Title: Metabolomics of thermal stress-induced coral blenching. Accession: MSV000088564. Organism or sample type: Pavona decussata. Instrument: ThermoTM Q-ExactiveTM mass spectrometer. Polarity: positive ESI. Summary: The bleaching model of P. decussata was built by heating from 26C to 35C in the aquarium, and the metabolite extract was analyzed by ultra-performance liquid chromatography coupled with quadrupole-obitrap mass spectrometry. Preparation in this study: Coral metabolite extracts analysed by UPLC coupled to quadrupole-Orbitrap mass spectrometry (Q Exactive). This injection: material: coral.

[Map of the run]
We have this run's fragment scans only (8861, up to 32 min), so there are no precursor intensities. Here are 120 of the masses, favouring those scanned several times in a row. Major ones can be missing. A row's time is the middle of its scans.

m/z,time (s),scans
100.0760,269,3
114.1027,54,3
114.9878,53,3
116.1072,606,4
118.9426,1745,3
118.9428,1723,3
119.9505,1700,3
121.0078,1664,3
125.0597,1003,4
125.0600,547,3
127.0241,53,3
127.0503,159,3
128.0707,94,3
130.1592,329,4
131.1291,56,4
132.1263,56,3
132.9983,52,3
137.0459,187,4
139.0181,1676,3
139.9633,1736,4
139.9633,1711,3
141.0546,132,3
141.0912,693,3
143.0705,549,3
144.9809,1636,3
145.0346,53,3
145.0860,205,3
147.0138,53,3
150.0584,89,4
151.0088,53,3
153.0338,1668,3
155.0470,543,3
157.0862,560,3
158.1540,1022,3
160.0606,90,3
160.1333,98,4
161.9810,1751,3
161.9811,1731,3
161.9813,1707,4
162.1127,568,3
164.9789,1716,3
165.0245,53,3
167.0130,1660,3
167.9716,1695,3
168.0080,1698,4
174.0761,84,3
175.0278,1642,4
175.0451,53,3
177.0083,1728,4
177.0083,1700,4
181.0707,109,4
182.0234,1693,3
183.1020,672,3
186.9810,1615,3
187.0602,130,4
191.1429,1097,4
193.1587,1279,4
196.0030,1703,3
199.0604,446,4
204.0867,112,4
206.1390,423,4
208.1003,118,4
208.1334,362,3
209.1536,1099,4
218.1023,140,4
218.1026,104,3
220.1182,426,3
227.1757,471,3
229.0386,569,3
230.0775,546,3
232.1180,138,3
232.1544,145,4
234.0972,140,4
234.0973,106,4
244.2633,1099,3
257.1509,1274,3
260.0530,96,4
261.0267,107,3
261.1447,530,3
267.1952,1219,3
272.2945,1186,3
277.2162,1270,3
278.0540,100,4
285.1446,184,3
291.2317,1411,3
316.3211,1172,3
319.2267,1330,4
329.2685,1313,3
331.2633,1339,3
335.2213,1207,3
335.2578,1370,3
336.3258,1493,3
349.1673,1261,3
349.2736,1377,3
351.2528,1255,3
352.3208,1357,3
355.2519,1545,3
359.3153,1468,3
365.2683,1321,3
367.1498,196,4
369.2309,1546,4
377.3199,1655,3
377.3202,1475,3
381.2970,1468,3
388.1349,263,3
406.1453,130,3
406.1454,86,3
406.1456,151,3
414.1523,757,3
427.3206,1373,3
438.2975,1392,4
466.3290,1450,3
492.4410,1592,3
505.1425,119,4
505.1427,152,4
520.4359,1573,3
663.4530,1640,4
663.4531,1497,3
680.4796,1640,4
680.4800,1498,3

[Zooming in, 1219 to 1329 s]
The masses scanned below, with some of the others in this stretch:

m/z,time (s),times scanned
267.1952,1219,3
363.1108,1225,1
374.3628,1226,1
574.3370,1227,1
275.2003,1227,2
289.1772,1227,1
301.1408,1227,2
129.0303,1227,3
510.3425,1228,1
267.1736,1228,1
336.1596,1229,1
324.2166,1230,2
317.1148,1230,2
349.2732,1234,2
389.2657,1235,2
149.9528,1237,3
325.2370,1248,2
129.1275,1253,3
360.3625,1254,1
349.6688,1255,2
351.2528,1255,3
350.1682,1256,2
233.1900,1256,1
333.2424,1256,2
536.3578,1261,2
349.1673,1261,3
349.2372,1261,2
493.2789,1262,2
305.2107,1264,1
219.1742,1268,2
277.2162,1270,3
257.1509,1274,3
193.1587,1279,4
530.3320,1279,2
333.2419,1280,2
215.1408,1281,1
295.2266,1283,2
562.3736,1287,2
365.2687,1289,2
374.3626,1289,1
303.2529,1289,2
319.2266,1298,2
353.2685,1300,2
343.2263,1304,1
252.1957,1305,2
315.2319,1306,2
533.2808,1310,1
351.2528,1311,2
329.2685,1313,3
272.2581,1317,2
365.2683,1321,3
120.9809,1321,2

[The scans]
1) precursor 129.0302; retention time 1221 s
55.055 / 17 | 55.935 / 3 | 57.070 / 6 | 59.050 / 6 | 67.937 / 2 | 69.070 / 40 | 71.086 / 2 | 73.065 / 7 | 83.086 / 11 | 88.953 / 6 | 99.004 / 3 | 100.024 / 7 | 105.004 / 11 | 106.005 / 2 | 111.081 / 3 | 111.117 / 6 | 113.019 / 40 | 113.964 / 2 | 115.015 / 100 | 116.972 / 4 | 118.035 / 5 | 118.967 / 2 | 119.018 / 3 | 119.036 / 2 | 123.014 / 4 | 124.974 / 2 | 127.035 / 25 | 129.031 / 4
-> No formula scored well. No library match.

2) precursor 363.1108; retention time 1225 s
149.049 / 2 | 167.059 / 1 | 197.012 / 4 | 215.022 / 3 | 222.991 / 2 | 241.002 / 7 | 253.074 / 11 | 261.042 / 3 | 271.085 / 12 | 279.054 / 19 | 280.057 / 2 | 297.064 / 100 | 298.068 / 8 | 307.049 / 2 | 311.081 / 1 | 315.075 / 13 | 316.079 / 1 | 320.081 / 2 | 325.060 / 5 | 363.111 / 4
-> Reads as metal adduct ion. Confidence 0.76.

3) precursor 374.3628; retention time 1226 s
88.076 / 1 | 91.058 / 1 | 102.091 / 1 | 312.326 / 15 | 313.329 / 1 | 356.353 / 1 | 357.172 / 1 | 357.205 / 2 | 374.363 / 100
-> [M+H]+ of C22H47NO3; a weak lead is 2-[hexadecyl-[2-(2-hydroxyethoxy)ethyl]amino]ethanol, CCCCCCCCCCCCCCCCN(CCO)CCOCCO or something close to it. Confidence 0.68.
Annotated peaks:
- 88.076: C4H10NO+
- 312.326: C20H42NO+ (loss of C2H6O2)
- 356.353: C22H46NO2+ (loss of H2O)
- 374.363: C22H48NO3+ (precursor)

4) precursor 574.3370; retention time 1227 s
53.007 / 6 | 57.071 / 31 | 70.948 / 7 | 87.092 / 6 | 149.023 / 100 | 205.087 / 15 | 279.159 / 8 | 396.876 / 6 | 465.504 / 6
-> Low-mass fragments fit 87.092 C4H11N2+, 57.071 C4H9+. No formula scored well. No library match.

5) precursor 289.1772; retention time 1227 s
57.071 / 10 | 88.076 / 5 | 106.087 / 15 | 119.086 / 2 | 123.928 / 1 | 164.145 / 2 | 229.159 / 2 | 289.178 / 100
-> Low-mass fragments fit 119.086 C9H11+, 106.087 C4H12NO2+, 88.076 C4H10NO+, 57.071 C4H9+. No formula scored well. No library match.

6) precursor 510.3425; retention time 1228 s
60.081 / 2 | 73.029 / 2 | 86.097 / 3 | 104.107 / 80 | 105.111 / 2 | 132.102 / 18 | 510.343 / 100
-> Likely LDGCC 18:4, CCC=CCC=CCC=CCC=CCCCCC(=O)OCC(O)COC(OCC[N+](C)(C)C)C(=O)[O-] or a close isomer (C28H47NO7, [M+H]+). Confidence 0.78. Class: Fatty Acyls.
Annotated peaks:
- 104.107: C5H14NO+
- 132.102: C6H14NO2+
- 510.343: C28H48NO7+ (precursor)

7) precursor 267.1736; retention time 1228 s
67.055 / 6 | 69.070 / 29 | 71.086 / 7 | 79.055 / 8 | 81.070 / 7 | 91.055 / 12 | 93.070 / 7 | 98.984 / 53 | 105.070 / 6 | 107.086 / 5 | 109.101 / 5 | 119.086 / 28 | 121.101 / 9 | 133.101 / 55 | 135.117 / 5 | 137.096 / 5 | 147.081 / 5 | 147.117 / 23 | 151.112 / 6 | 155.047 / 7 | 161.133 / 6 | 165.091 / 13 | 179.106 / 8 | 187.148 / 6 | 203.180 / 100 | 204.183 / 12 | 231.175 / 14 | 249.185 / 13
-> Composition C19H23O+; not identified further. May be an in-source fragment.

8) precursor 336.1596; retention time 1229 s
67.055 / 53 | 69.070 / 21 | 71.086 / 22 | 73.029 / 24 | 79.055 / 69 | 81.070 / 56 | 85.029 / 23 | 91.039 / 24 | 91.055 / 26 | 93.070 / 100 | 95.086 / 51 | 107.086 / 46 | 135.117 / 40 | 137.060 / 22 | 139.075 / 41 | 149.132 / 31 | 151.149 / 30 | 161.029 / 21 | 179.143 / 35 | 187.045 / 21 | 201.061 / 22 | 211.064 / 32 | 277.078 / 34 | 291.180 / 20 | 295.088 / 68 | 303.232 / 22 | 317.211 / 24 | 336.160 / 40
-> Low-mass fragments fit 151.149 C11H19+, 135.117 C10H15+, 107.086 C8H11+, 95.086 C7H11+, 93.070 C7H9+, 91.055 C7H7+, 91.039 C3H7O3+, 85.029 C4H5O2+, 81.070 C6H9+, 79.055 C6H7+, 73.029 C3H5O2+, 71.086 C5H11+, 69.070 C5H9+, 67.055 C5H7+. Commonly read as 91.055 (benzyl or tropylium), though other structures fit. No formula scored well. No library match.

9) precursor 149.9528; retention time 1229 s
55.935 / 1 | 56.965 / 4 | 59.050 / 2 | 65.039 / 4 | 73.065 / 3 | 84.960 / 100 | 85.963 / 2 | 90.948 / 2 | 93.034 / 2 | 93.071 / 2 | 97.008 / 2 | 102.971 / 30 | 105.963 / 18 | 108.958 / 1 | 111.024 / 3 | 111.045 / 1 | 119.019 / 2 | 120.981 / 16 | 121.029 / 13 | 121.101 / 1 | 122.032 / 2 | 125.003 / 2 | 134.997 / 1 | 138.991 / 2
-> Reads as inorganic or metal-containing ion. Confidence 0.80.

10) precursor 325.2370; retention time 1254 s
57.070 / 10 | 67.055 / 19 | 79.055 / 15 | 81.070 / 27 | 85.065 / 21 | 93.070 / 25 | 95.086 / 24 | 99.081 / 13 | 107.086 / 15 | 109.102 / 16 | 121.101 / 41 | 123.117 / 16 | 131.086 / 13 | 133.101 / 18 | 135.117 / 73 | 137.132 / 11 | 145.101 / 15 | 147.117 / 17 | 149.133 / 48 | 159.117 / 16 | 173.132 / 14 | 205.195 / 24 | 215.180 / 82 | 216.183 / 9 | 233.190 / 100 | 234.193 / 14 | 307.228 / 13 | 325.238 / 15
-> Composition C19H33O4+; not identified further. Confidence 1.00.
Annotated peaks:
- 57.070: C4H9+
- 67.055: C5H7+
- 79.055: C6H7+
- 81.070: C6H9+
- 85.065: C5H9O+
- 93.070: C7H9+
- 95.086: C7H11+
- 99.081: C6H11O+
- 107.086: C8H11+
- 109.102: C8H13+
- 121.101: C9H13+
- 123.117: C9H15+
- 131.086: C10H11+
- 133.101: C10H13+
- 135.117: C10H15+
- 137.132: C10H17+
- 145.101: C11H13+
- 147.117: C11H15+
- 149.133: C11H17+
- 159.117: C12H15+
- 173.132: C13H17+
- 205.195: C15H25+
- 215.180: C16H23+
- 233.190: C16H25O+ (loss of C3H8O3)
- 307.228: C19H31O3+ (loss of H2O)
- 325.238: C19H33O4+ (precursor)

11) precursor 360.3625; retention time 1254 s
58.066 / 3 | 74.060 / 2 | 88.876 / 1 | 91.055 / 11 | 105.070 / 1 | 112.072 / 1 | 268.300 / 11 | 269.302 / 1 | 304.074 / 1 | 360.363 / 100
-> [M]+ of C25H46N: Cetalkonium, CCCCCCCCCCCCCCCC[N+](C)(C)Cc1ccccc1, or an isomer much like it. Confidence 0.94.
Annotated peaks:
- 58.066: C3H8N+
- 91.055: C7H7+
- 105.070: C8H9+
- 268.300: C18H38N+ (loss of C7H8)
- 360.363: C25H46N+ (precursor)

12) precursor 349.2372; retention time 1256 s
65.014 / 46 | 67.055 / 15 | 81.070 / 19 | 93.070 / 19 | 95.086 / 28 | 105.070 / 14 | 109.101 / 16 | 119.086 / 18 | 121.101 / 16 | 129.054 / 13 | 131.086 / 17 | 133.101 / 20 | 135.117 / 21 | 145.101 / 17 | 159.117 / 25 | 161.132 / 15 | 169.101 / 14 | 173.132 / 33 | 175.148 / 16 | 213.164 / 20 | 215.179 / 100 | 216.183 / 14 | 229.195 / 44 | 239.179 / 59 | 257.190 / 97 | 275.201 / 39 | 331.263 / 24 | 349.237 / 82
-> Composition C21H33O4+; not identified further. Confidence 0.99.
Annotated peaks:
- 67.055: C5H7+
- 81.070: C6H9+
- 93.070: C7H9+
- 95.086: C7H11+
- 105.070: C8H9+
- 109.101: C8H13+
- 119.086: C9H11+
- 121.101: C9H13+
- 129.054: C6H9O3+
- 131.086: C10H11+
- 133.101: C10H13+
- 135.117: C10H15+
- 145.101: C11H13+
- 159.117: C12H15+
- 161.132: C12H17+
- 169.101: C13H13+
- 173.132: C13H17+
- 175.148: C13H19+
- 213.164: C16H21+
- 215.179: C16H23+
- 229.195: C17H25+
- 239.179: C18H23+
- 257.190: C18H25O+ (loss of C3H8O3)
- 275.201: C18H27O2+ (loss of C3H6O2)
- 349.237: C21H33O4+ (precursor)

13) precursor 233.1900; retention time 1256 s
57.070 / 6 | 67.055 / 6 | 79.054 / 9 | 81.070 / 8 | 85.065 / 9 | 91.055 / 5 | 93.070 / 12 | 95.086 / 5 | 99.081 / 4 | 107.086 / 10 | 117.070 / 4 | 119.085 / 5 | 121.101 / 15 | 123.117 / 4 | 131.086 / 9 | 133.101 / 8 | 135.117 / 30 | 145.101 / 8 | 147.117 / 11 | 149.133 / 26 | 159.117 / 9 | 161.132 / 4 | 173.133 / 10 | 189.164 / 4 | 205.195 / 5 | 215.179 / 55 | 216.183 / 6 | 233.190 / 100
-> Composition C16H25O+; not identified further. Confidence 1.00.
Annotated peaks:
- 57.070: C4H9+
- 67.055: C5H7+
- 79.054: C6H7+
- 81.070: C6H9+
- 85.065: C5H9O+
- 91.055: C7H7+
- 93.070: C7H9+
- 95.086: C7H11+
- 99.081: C6H11O+
- 107.086: C8H11+
- 117.070: C9H9+
- 119.085: C9H11+
- 121.101: C9H13+
- 123.117: C9H15+
- 131.086: C10H11+
- 133.101: C10H13+
- 135.117: C10H15+ (loss of C6H10O)
- 145.101: C11H13+ (loss of C5H12O)
- 147.117: C11H15+ (loss of C5H10O)
- 149.133: C11H17+ (loss of C5H8O)
- 159.117: C12H15+ (loss of C4H10O)
- 161.132: C12H17+ (loss of C4H8O)
- 173.133: C13H17+ (loss of C3H8O)
- 189.164: C14H21+ (loss of C2H4O)
- 205.195: C15H25+ (loss of CO)
- 215.179: C16H23+ (loss of H2O)
- 233.190: C16H25O+ (precursor)

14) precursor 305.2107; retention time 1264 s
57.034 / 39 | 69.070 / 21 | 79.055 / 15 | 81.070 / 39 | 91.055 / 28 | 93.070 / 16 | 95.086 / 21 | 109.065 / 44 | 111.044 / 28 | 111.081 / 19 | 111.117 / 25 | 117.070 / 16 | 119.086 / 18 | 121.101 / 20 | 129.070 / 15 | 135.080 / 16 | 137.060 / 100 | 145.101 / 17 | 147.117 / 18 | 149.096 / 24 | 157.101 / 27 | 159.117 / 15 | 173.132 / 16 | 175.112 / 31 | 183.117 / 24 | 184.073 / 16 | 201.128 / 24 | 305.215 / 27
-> Composition C19H29O3+; not identified further. Confidence 0.99.
Annotated peaks:
- 57.034: C3H5O+
- 69.070: C5H9+
- 79.055: C6H7+
- 81.070: C6H9+
- 91.055: C7H7+
- 93.070: C7H9+
- 95.086: C7H11+
- 109.065: C7H9O+
- 111.044: C6H7O2+
- 111.081: C7H11O+
- 111.117: C8H15+
- 117.070: C9H9+
- 119.086: C9H11+
- 121.101: C9H13+
- 129.070: C10H9+
- 135.080: C9H11O+
- 137.060: C8H9O2+
- 145.101: C11H13+
- 147.117: C11H15+
- 149.096: C10H13O+
- 157.101: C12H13+
- 159.117: C12H15+
- 173.132: C13H17+
- 175.112: C12H15O+
- 201.128: C14H17O+
- 305.215: C19H29O3+ (precursor)

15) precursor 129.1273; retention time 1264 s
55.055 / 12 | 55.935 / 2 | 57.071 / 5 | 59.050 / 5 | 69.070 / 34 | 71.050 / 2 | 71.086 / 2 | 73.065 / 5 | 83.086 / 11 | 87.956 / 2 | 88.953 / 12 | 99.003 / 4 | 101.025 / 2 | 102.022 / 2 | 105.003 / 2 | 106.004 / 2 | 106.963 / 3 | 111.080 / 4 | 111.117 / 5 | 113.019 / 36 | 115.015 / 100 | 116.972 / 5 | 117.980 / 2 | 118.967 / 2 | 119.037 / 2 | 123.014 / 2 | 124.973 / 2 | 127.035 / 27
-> C8H17O+; most likely C8H16O as [M+H]+. No structure assigned. Some main peaks are unassigned, so the spectrum may be mixed.

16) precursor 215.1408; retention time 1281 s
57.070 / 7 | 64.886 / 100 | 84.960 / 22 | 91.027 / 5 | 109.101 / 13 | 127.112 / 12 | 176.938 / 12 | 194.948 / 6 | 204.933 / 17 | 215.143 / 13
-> Composition C13H20NaO+; not identified further. This ion alone may not settle the call. Some main peaks are unassigned, so the spectrum may be mixed.

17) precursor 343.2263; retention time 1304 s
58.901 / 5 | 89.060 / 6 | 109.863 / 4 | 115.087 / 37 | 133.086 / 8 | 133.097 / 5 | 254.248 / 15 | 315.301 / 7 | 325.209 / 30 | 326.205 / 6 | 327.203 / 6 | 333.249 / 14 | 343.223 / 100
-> Low-mass fragments fit 133.097 C5H13N2O2+, 115.087 C5H11N2O+, 89.060 C4H9O2+. Commonly read as 89.060 (polyethylene glycol unit), though other structures fit. No formula scored well. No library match.

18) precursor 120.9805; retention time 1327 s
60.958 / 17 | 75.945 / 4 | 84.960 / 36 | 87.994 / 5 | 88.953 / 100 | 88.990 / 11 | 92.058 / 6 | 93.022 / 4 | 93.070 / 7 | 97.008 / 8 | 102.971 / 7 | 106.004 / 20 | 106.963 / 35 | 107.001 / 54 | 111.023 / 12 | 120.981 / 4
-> Neutral losses: 2 H2O to 84.960, C2H4O2 to 60.958. No formula scored well. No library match.

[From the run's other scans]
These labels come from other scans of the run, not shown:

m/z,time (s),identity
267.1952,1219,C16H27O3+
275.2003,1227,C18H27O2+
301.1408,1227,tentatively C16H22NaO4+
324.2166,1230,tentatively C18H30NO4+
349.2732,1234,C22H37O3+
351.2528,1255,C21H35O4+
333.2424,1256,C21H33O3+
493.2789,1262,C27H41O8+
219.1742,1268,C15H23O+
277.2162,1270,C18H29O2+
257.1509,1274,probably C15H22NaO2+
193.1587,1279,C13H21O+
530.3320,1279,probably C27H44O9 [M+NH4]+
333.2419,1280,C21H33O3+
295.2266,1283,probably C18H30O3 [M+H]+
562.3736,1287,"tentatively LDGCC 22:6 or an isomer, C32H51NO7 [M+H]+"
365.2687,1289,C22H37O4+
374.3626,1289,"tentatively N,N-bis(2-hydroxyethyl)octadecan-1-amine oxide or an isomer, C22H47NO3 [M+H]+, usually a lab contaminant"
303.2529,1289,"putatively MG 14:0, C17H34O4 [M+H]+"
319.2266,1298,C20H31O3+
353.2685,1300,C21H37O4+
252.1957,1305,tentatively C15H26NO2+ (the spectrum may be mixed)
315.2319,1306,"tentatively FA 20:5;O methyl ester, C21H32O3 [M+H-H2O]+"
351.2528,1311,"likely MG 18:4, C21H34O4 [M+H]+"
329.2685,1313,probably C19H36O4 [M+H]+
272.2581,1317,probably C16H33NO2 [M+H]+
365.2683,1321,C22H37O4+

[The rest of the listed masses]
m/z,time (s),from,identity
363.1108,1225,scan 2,probably a metal adduct ion
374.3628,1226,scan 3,"tentatively 2-[hexadecyl-[2-(2-hydroxyethoxy)ethyl]amino]ethanol or an isomer, C22H47NO3 [M+H]+, usually a lab contaminant"
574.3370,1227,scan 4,not assigned
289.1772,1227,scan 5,not assigned
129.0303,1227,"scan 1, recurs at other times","not assigned (perhaps background, or a peak's tail)"
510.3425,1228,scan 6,"likely LDGCC 18:4 or an isomer, C28H47NO7 [M+H]+"
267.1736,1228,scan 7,probably C19H23O+
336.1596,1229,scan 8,not assigned
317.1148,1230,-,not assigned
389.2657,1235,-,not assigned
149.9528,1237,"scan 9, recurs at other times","probably an inorganic or metal-containing ion (perhaps background, or a peak's tail)"
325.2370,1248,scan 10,C19H33O4+
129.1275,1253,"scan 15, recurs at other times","probably C8H16O [M+H]+ (the spectrum may be mixed) (perhaps background, or a peak's tail)"
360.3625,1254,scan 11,"Cetalkonium or an isomer, C25H46N [M]+, usually a lab contaminant"
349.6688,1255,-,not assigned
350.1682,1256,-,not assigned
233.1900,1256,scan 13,C16H25O+
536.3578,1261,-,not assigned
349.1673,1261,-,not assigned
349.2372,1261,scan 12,C21H33O4+
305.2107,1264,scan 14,C19H29O3+
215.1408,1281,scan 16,probably C13H20NaO+ (the spectrum may be mixed)
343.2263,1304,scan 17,not assigned
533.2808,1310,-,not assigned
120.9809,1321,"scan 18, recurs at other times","not assigned (perhaps background, or a peak's tail)"